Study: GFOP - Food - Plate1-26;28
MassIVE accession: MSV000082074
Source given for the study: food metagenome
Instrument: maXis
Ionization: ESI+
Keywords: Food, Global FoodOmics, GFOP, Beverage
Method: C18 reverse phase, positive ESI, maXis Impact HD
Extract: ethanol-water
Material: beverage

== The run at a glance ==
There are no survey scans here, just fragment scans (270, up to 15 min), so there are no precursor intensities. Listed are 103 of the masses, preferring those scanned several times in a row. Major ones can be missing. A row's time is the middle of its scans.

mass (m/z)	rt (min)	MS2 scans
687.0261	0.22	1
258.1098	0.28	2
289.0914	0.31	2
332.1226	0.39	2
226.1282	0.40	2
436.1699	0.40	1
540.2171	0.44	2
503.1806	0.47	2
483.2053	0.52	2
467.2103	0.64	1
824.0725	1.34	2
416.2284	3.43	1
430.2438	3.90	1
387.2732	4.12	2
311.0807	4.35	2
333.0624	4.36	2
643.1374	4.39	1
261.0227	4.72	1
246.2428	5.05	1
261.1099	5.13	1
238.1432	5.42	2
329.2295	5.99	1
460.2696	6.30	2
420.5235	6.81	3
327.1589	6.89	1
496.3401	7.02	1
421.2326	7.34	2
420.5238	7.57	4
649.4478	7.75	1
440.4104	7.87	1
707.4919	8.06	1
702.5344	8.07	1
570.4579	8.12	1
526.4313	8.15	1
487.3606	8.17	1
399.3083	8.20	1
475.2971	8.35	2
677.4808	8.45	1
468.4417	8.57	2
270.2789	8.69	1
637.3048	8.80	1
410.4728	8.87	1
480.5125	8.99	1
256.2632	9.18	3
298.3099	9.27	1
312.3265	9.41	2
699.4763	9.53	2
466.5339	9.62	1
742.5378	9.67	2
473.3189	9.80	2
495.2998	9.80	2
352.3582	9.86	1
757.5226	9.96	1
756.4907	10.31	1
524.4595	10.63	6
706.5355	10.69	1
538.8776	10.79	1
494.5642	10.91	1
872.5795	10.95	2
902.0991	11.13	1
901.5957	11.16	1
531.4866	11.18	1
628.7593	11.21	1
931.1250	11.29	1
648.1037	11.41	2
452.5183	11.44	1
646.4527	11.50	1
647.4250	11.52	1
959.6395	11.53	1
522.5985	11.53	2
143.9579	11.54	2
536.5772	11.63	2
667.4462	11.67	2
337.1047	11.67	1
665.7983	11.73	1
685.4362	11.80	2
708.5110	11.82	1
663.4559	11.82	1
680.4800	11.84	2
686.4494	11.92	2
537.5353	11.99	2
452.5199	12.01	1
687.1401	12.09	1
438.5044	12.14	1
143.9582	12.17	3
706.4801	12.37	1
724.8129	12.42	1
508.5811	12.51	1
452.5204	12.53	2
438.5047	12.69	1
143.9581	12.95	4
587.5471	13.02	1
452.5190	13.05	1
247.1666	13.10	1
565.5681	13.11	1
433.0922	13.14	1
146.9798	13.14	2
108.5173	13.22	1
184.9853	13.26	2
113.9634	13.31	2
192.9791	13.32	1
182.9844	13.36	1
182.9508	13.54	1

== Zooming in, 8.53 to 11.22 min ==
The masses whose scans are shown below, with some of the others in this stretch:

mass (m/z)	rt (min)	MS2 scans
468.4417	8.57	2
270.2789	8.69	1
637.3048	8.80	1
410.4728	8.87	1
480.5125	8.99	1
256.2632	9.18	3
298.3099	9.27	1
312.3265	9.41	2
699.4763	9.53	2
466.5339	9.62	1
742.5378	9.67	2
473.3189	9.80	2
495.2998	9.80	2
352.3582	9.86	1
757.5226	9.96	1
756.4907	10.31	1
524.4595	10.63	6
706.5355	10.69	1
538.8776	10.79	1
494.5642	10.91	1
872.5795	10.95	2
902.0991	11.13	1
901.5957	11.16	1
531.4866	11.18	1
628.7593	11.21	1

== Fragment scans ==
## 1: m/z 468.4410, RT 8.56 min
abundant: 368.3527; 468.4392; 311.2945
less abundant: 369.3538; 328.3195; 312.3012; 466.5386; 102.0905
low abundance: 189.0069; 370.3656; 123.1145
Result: Tentatively CCCCCCCCCCCCCCCCCC(=O)OCCN1C(C)(C)CC(O)CC1(C)C or a related isomer (C29H57NO3, [M+H]+). Likely class: Fatty Acyls.
Peak assignments: 468.4392: C29H58NO3+ (precursor); 370.3656: C23H48NO2+ (loss of C6H10O); 368.3527: C23H46NO2+ (loss of C6H12O); 328.3195: C20H42NO2+ (loss of C9H16O); 311.2945: C20H39O2+ (loss of C9H19NO); 102.0905: C5H12NO+

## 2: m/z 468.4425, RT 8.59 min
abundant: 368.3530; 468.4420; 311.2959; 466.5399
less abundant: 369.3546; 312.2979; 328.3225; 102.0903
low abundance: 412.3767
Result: Tentatively CCCCCCCCCCCCCCCCCC(=O)OCCN1C(C)(C)CC(O)CC1(C)C or a related isomer (C29H57NO3, [M+H]+). Likely class: Fatty Acyls. This scan alone may not settle the call.
Peak assignments: 468.4420: C29H58NO3+ (precursor); 412.3767: C25H50NO3+ (loss of C4H8); 368.3530: C23H46NO2+ (loss of C6H12O); 328.3225: C20H42NO2+ (loss of C9H16O); 311.2959: C20H39O2+ (loss of C9H19NO); 102.0903: C5H12NO+

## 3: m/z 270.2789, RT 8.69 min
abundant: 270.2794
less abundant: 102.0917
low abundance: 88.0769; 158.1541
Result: Ion C17H36NO+, likely [M+H]+ of C17H35NO; structure open.
Peak assignments: 270.2794: C17H36NO+ (precursor); 158.1541: C9H20NO+ (loss of C8H16); 102.0917: C5H12NO+ (loss of C12H24)

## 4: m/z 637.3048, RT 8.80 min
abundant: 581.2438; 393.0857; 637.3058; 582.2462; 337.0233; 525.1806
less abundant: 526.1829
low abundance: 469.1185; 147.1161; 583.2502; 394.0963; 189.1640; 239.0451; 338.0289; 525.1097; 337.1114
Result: Ion formula probably C33H51O8P2+.
Peak assignments: 637.3058: C33H51O8P2+ (precursor); 581.2438: C29H43O8P2+ (loss of C4H8); 525.1806: C25H35O8P2+ (loss of C8H16); 469.1185: C21H27O8P2+ (loss of C12H24); 393.0857: C15H23O8P2+; 337.0233: C11H15O8P2+; 189.1640: C14H21+; 147.1161: C11H15+
Possible structures for C33H50O8P2 [M+H]+ (probability): CC(C)(C)c1ccc(OP2(=O)OCC3(CO2)COP(=O)(Oc2ccc(C(C)(C)C)cc2C(C)(C)C)OC3)c(C(C)(C)C)c1, p=47%; none of these, p=53%

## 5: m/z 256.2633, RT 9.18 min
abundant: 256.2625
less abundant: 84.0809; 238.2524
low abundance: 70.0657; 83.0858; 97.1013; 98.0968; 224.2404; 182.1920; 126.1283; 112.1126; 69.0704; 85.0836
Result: Ion C16H34NO+, likely [M+H]+ of C16H33NO; structure open.
Peak assignments: 256.2625: C16H34NO+ (precursor); 238.2524: C16H32N+ (loss of H2O); 126.1283: C8H16N+ (loss of C8H18O); 112.1126: C7H14N+ (loss of C9H20O); 98.0968: C6H12N+ (loss of C10H22O); 97.1013: C7H13+ (loss of C9H21NO); 84.0809: C5H10N+ (loss of C11H24O); 83.0858: C6H11+ (loss of C10H23NO); 70.0657: C4H8N+ (loss of C12H26O); 69.0704: C5H9+ (loss of C11H25NO)

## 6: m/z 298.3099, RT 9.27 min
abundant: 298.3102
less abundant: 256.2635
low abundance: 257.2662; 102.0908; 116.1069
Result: Ion C19H40NO+, likely [M+H]+ of C19H39NO; structure open. Likely class: Fatty Acyls.
Peak assignments: 298.3102: C19H40NO+ (precursor); 256.2635: C16H34NO+ (loss of C3H6); 116.1069: C6H14NO+ (loss of C13H26); 102.0908: C5H12NO+ (loss of C14H28)
Possible structures for C19H39NO [M+H]+ (probability): Hexadecanoic acid propylamide, CCCCCCCCCCCCCCCC(=O)NCCC, p=15%; Palmitoylisopropylamide, CCCCCCCCCCCCCCCC(=O)NC(C)C, p=9%; none of these, p=76%

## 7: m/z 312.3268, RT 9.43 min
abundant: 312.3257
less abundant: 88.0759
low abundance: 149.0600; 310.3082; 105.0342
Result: Ion C20H42NO+, likely [M+H]+ of C20H41NO; structure open.
Peak assignments: 312.3257: C20H42NO+ (precursor); 88.0759: C4H10NO+
Possible structures for C20H41NO [M+H]+ (probability): N-hexadecylbutanamide, CCCCCCCCCCCCCCCCNC(=O)CCC, p=6%; 4-hexadecylmorpholine, CCCCCCCCCCCCCCCCN1CCOCC1, p=4%; N-hexadecyl-2-methylpropanamide, CCCCCCCCCCCCCCCCNC(=O)C(C)C, p=4%; none of these, p=86%

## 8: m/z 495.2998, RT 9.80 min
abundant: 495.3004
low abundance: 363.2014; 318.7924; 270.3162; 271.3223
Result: Composition C29H45NaO3P+; not identified further. This ion alone may not settle the call.

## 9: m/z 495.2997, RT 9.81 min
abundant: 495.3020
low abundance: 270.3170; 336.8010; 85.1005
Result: Composition C29H45NaO3P+; not identified further. This ion alone may not settle the call.

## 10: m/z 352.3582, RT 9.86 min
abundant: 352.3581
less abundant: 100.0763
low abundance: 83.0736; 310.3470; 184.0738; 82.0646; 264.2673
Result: Losses from the precursor: C2H2O to 310.3470. Formula candidates: C23H46NO+, score 0.88. Top candidate: [M+H]+ of C23H45NO. Assuming C23H46NO+: fragments: 310.3470 C21H44N+, 264.2673 C18H34N+, 100.0763 C5H10NO+, 82.0646 C5H8N+.

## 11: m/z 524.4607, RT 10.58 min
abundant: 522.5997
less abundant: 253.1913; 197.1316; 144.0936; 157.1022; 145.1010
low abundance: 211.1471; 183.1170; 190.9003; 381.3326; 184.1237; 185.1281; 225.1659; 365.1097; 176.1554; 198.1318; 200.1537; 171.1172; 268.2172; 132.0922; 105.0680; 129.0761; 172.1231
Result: By mass alone: 171.1172 C13H15+, 145.1010 C11H13+.

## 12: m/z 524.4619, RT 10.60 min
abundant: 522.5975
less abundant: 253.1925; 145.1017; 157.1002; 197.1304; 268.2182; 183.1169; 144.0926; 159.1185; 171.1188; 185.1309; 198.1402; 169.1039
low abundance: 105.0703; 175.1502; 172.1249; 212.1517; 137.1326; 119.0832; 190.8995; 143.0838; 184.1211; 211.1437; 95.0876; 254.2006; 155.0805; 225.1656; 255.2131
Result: By mass alone: 145.1017 C11H13+, 137.1326 C10H17+, 105.0703 C8H9+.

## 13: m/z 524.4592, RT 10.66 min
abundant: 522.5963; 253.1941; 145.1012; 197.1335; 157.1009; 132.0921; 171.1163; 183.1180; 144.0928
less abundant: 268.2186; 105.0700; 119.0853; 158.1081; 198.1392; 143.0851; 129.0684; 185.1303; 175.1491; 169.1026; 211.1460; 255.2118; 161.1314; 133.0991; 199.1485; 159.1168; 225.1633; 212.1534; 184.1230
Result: By mass alone: 171.1163 C13H15+, 159.1168 C12H15+, 157.1009 C12H13+, 145.1012 C11H13+, 143.0851 C11H11+, 119.0853 C9H11+, 105.0700 C8H9+.

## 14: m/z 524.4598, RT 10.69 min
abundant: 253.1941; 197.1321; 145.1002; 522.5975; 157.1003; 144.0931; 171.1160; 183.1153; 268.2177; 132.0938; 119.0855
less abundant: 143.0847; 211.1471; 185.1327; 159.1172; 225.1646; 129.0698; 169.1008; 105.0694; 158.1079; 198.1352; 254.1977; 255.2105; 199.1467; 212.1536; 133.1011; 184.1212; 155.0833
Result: By mass alone: 169.1008 C13H13+, 159.1172 C12H15+, 133.1011 C10H13+, 129.0698 C10H9+, 119.0855 C9H11+, 105.0694 C8H9+.

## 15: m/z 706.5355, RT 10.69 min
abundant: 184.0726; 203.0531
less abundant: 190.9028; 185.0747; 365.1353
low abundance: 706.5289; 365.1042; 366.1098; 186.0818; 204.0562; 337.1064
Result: PC 30:0, C38H76NO8P, [M+H]+; phosphatidylcholine by its class-specific fragments.
Peak assignments: 365.1353: C15H26O8P+; 184.0726: C5H15NO4P+

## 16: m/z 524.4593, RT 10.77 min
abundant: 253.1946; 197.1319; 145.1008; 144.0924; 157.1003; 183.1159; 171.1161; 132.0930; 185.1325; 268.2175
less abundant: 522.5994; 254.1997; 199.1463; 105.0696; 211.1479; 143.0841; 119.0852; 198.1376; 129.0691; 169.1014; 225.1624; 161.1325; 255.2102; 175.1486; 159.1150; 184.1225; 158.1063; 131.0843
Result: By mass alone: 169.1014 C13H13+, 161.1325 C12H17+, 145.1008 C11H13+, 129.0691 C10H9+, 119.0852 C9H11+, 105.0696 C8H9+.

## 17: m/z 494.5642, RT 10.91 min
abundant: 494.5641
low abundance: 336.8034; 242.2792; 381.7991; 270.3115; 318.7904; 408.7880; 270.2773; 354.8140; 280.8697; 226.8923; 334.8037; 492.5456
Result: Ion formula probably C34H72N+. This scan alone may not settle the call.

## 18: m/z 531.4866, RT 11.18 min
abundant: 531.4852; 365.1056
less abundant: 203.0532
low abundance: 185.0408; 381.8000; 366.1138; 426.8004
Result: Composition C32H64N2NaO2+; not identified further. This ion alone may not settle the call.

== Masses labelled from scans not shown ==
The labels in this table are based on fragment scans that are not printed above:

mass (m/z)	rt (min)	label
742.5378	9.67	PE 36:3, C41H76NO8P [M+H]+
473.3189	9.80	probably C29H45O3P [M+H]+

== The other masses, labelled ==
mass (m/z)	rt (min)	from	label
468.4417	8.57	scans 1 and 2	tentatively CCCCCCCCCCCCCCCCCC(=O)OCCN1C(C)(C)CC(O)CC1(C)C or an isomer, C29H57NO3 [M+H]+, usually a lab contaminant
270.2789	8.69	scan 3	probably C17H35NO [M+H]+
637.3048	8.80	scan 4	tentatively C33H51O8P2+
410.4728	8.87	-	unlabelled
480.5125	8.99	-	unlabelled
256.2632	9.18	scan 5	probably C16H33NO [M+H]+
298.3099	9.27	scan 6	probably C19H39NO [M+H]+
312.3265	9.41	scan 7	probably C20H41NO [M+H]+
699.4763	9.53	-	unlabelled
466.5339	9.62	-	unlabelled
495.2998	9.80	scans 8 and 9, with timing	probably [M+Na]+ of the molecule that gives 473.3189 (C29H45O3P)
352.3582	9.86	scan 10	unlabelled
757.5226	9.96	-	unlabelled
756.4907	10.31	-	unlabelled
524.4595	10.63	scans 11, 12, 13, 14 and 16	unlabelled
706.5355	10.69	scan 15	PC 30:0, C38H76NO8P [M+H]+
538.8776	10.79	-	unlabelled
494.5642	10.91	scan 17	tentatively C34H72N+
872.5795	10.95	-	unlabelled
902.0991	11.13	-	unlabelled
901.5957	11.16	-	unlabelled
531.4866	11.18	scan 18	probably C32H64N2NaO2+
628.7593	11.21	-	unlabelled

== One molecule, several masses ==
- At 9.80 min, 2 masses probably come from one molecule, C29H45O3P: 473.3189 [M+H]+ and 495.2998 [M+Na]+.